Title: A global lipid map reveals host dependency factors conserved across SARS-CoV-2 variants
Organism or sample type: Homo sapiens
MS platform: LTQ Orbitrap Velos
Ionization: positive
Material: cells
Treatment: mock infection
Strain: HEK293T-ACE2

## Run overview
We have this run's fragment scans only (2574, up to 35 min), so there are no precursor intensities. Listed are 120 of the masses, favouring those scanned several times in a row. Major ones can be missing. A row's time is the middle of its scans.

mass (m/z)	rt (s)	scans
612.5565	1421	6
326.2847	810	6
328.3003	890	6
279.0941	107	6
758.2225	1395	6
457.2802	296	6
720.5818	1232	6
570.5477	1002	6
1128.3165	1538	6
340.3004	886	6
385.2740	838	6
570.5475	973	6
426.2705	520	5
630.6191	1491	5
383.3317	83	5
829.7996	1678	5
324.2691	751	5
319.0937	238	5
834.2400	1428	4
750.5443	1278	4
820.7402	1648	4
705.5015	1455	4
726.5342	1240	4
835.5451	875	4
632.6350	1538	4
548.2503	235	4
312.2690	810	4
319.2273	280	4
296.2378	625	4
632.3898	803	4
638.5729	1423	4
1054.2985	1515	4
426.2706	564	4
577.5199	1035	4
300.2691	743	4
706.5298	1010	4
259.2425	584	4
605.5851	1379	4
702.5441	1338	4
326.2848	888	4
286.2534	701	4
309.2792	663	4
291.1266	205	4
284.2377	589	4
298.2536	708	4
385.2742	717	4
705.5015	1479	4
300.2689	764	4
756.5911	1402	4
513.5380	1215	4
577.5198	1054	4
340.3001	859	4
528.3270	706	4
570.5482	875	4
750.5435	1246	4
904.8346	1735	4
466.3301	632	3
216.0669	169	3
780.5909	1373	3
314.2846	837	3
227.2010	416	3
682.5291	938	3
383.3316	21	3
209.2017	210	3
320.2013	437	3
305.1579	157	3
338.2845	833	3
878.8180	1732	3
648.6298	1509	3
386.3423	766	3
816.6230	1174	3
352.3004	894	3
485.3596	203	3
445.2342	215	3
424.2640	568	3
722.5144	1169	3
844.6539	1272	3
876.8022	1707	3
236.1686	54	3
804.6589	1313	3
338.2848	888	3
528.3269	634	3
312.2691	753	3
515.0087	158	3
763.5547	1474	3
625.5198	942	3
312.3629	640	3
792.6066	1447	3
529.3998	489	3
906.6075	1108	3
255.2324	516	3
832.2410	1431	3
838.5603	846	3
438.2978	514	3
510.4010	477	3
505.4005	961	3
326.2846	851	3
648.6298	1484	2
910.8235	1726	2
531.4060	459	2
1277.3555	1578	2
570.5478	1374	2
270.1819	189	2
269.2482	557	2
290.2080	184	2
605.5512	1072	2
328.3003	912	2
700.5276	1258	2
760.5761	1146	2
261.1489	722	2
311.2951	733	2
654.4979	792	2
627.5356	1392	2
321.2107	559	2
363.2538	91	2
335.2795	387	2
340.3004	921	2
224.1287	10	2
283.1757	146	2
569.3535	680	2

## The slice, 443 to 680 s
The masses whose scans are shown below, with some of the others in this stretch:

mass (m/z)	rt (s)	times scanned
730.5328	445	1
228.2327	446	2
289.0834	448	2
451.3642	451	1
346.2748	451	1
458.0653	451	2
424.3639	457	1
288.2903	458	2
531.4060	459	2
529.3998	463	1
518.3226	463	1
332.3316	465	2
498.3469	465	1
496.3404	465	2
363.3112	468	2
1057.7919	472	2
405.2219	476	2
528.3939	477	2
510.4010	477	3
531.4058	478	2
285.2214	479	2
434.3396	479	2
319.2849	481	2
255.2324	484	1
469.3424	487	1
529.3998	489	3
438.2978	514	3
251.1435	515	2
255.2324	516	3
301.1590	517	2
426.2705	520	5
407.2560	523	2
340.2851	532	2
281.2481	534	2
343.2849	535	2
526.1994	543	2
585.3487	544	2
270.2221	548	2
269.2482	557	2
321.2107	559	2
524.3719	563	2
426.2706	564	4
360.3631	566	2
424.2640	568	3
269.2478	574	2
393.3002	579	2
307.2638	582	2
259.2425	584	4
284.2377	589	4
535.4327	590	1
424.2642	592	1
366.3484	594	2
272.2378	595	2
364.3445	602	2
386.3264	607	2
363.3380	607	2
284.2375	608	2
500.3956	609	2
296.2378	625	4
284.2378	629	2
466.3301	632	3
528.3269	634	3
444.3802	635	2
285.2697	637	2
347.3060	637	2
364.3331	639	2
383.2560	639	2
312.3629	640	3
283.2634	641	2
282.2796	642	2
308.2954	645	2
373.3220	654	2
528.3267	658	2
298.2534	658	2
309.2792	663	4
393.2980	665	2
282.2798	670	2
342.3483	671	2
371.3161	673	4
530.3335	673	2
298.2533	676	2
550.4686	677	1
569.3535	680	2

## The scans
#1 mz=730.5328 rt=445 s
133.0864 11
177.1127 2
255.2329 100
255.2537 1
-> [M+NH4]+ of C36H72O13; probably CCCCCCCCCCCCCC(=O)OCCOCCOCCOCCOCCOCCOCCOCCOCCOCCOCCO or a near isomer. Likely class: Fatty Acyls.

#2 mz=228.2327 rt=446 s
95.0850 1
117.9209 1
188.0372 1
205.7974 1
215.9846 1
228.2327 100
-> The ion is C14H30NO+.

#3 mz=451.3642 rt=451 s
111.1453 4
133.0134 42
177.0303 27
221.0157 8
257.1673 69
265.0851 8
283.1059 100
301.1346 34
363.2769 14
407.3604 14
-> Tentative composition C24H51O7+. Another ion of the same compound would help confirm this. Some main peaks are unassigned, so the spectrum may be mixed.

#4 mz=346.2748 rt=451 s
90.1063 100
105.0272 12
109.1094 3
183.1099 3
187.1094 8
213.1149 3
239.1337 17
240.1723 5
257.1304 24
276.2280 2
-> Tentative composition C22H36NO2+. A better scan would help confirm this. Some main peaks are unassigned, so the spectrum may be mixed.

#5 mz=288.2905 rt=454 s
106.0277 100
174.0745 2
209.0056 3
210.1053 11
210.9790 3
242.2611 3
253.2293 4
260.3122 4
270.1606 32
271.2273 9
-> Tentative composition C17H38NO2+. A better scan would help confirm this.

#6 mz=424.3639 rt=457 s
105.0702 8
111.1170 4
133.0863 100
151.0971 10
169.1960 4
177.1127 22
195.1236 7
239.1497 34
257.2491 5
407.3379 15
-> Precursor loses NH3 to 407.3379. [M+NH4]+ of C22H46O6; probably Laureth-5, CCCCCCCCCCCCOCCOCCOCCOCCOCCO or a near isomer. Likely class: Organooxygen compounds.

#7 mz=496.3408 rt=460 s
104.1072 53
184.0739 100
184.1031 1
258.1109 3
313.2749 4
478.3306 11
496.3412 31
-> [M+H]+ of LPC 16:0, C24H50NO7P (rule-based lipid annotation).

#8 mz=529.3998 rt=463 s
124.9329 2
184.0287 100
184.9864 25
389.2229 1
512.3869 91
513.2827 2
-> Tentative composition C32H53N2O4+. A better scan would help confirm this. Some main peaks are unassigned, so the spectrum may be mixed.

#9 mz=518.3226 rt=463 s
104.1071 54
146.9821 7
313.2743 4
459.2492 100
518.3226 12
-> Comes out with scan 7, and together they fit one molecule, C24H50NO7P, as [M+H]+ there and [M+Na]+ here. Precursor loses C3H9N to 459.2492. Likely the lipid LPC 16:0 (C24H50NO7P, [M+Na]+).

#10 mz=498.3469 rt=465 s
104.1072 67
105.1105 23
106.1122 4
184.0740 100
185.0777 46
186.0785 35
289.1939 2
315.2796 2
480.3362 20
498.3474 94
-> Precursor loses H2O to 480.3362. The ion is C24H51NO7P+. Likely class: Glycerophospholipids. What was isolated is the M+2 isotope of that ion.

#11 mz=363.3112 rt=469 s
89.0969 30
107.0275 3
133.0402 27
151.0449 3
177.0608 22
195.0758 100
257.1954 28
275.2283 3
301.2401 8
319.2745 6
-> The ion is C20H43O5+. A better scan would help confirm this. Some main peaks are unassigned, so the spectrum may be mixed.

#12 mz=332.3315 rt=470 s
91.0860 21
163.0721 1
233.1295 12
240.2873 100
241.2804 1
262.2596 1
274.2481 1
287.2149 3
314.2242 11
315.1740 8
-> Tentative composition C23H42N+. Some main peaks are unassigned, so the spectrum may be mixed.

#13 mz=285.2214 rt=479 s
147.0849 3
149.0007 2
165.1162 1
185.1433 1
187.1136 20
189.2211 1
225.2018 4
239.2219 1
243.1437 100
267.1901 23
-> The ion is C20H29O+. A better scan would help confirm this. Some main peaks are unassigned, so the spectrum may be mixed.

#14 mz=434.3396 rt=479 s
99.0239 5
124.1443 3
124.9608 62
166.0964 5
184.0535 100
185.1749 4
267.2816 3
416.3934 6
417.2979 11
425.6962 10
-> The ion is C23H49NO4P+. A better scan would help confirm this.

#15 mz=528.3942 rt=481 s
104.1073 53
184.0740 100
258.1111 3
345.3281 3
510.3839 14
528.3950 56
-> Precursor loses H2O to 510.3839. By mass alone: 104.1073 C5H14NO+.

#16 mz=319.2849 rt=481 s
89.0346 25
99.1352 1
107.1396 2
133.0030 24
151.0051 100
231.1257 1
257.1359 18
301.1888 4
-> The ion is C18H39O4+. A better scan would help confirm this. Some main peaks are unassigned, so the spectrum may be mixed.

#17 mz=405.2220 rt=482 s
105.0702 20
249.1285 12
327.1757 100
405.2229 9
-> Precursor loses C6H6 to 327.1757. Tentative composition C30H29O+.

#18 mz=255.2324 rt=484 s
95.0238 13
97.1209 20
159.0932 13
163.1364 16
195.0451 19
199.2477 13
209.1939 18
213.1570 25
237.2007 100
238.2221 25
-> The ion is C16H31O2+. A better scan would help confirm this. Some main peaks are unassigned, so the spectrum may be mixed.

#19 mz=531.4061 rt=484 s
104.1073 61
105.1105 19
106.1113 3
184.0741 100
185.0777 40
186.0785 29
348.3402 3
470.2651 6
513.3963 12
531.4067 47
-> Precursor loses H2O to 513.3963. By mass alone: 104.1073 C5H14NO+.

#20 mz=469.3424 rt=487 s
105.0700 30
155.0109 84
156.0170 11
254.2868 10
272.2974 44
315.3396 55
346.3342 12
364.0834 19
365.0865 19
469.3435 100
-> By mass alone: 105.0700 C8H9+.

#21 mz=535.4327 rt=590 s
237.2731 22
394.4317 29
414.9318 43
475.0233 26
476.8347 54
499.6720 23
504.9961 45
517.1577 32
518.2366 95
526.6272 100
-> Tentative composition C28H59N2O7+. Another ion of the same compound would help confirm this. Some main peaks are unassigned, so the spectrum may be mixed.

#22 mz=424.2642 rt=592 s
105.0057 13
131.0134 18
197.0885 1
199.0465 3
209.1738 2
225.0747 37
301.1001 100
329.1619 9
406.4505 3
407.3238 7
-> The ion is C30H34NO+. A better scan would help confirm this. Some main peaks are unassigned, so the spectrum may be mixed.

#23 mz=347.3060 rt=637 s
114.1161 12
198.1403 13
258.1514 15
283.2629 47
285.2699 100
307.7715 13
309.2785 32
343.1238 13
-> Tentative composition C20H41O4+. What was isolated is the M+2 isotope of that ion.

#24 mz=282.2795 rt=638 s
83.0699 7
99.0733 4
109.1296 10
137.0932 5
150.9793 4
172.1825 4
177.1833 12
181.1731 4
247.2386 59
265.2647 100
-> The ion is C18H36NO+. A better scan would help confirm this. Some main peaks are unassigned, so the spectrum may be mixed.

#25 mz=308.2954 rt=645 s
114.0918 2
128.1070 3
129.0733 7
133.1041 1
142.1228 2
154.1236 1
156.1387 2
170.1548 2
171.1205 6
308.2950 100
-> Tentative composition C20H38NO+. A better scan would help confirm this.

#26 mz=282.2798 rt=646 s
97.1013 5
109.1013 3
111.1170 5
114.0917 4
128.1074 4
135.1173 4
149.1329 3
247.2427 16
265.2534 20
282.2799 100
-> Precursor loses NH3 to 265.2534, H2O + NH3 to 247.2427. A weak lead: FA 18:1 amide, C18H35NO, [M+H]+.

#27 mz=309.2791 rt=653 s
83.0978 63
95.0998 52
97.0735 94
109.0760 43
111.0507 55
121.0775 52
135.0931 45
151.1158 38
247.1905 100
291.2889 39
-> The ion is C20H37O2+. A better scan would help confirm this. Some main peaks are unassigned, so the spectrum may be mixed.

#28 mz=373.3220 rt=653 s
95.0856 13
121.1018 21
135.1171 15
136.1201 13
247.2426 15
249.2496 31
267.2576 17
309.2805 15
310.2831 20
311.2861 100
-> By mass alone: 135.1171 C10H15+, 121.1018 C9H13+, 95.0856 C7H11+.

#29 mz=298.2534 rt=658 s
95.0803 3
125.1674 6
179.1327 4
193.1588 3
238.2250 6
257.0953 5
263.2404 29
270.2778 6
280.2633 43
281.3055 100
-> Tentative composition C21H32N+. A better scan would help confirm this. Some main peaks are unassigned, so the spectrum may be mixed.

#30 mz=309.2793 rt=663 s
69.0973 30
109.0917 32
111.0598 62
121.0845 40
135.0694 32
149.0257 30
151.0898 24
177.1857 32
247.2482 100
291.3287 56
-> Tentative composition C20H37O2+. Some main peaks are unassigned, so the spectrum may be mixed.

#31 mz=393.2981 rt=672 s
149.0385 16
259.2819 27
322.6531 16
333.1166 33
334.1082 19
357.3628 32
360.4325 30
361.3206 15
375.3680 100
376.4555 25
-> Tentative composition C22H42NaO4+. Another ion of the same compound would help confirm this.

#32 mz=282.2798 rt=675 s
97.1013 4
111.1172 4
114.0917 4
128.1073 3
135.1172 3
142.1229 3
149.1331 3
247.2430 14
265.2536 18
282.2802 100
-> Precursor loses NH3 to 265.2536, H2O + NH3 to 247.2430. A weak lead: FA 18:1 amide, C18H35NO, [M+H]+.

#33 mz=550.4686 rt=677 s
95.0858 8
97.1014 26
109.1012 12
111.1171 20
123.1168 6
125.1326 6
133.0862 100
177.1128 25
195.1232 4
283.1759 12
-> C30H64NO7+; most likely C30H60O7 as [M+NH4]+. No structure assigned. Likely class: Organooxygen compounds.
Candidates for C30H60O7 [M+NH4]+, with the chance of each:
- CCCCCCCCC=CCCCCCCCCOCCOCCOCCOCCOCCOCCO (48%)
- none of these (52%)

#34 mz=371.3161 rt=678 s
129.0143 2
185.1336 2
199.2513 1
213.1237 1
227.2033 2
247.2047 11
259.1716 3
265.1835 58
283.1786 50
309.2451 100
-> Tentative composition C22H43O4+. A better scan would help confirm this. Some main peaks are unassigned, so the spectrum may be mixed.

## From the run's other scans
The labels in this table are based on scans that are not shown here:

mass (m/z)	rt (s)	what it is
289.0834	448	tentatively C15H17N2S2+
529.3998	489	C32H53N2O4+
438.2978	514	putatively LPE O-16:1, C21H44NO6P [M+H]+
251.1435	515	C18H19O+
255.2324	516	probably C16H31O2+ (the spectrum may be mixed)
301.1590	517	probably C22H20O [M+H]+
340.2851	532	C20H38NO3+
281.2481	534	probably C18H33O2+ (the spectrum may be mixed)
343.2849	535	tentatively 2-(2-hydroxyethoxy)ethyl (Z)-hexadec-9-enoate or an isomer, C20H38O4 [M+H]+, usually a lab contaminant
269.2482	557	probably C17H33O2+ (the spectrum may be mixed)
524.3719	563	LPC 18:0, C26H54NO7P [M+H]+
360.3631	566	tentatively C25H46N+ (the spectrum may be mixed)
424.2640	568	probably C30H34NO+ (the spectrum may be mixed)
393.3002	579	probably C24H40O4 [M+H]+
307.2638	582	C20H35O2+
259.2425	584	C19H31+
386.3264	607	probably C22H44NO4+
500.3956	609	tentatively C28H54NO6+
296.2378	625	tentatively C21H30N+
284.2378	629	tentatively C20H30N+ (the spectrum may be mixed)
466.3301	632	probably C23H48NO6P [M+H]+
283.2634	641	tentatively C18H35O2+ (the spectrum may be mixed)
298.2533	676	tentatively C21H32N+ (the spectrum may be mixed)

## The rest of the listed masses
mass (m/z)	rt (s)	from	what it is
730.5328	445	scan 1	likely CCCCCCCCCCCCCC(=O)OCCOCCOCCOCCOCCOCCOCCOCCOCCOCCOCCO or an isomer, C36H72O13 [M+NH4]+, usually a lab contaminant
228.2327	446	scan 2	probably C14H30NO+
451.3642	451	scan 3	tentatively C24H51O7+ (the spectrum may be mixed)
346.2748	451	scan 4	tentatively C22H36NO2+ (the spectrum may be mixed)
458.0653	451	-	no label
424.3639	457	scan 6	likely Laureth-5 or an isomer, C22H46O6 [M+NH4]+, usually a lab contaminant
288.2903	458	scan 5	tentatively C17H38NO2+
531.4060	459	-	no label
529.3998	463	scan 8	tentatively C32H53N2O4+ (the spectrum may be mixed)
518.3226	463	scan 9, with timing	probably [M+Na]+ of the molecule that gives 496.3404 (LPC 16:0)
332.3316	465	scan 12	tentatively C23H42N+ (the spectrum may be mixed)
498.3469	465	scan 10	perhaps an isotope peak of C24H51NO7P+
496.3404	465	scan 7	LPC 16:0, C24H50NO7P [M+H]+
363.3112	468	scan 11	probably C20H43O5+ (the spectrum may be mixed)
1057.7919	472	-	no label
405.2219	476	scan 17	tentatively C30H29O+
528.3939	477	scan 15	no label
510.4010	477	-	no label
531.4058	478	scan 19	no label
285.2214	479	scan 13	probably C20H29O+ (the spectrum may be mixed)
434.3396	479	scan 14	probably C23H49NO4P+
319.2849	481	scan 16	probably C18H39O4+ (the spectrum may be mixed)
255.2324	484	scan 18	probably C16H31O2+ (the spectrum may be mixed)
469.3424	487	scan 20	no label
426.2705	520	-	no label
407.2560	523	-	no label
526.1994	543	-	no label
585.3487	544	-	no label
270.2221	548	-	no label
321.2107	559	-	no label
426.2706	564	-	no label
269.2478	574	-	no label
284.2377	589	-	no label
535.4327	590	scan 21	tentatively C28H59N2O7+ (the spectrum may be mixed)
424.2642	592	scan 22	probably C30H34NO+ (the spectrum may be mixed)
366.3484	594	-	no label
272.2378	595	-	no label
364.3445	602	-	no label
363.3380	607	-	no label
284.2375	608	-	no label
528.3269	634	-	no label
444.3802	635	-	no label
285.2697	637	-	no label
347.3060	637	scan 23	perhaps an isotope peak of C20H41O4+
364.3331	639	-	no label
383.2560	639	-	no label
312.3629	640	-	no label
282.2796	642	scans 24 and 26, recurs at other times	tentatively FA 18:1 amide, C18H35NO [M+H]+, usually a lab contaminant (perhaps background, or a peak's tail)
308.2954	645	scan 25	tentatively C20H38NO+
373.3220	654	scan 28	no label
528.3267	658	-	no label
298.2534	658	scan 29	tentatively C21H32N+ (the spectrum may be mixed)
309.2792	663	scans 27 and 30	probably C20H37O2+ (the spectrum may be mixed)
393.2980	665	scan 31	tentatively C22H42NaO4+
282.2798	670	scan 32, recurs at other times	tentatively FA 18:1 amide, C18H35NO [M+H]+, usually a lab contaminant (perhaps background, or a peak's tail)
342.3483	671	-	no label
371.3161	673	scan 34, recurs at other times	tentatively C22H43O4+ (the spectrum may be mixed) (perhaps background, or a peak's tail)
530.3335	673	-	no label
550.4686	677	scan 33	probably C30H60O7 [M+NH4]+
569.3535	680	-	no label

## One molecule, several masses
- At 465 s, 2 masses probably come from one molecule, LPC 16:0 (C24H50NO7P): 496.3404 [M+H]+ and 518.3226 [M+Na]+.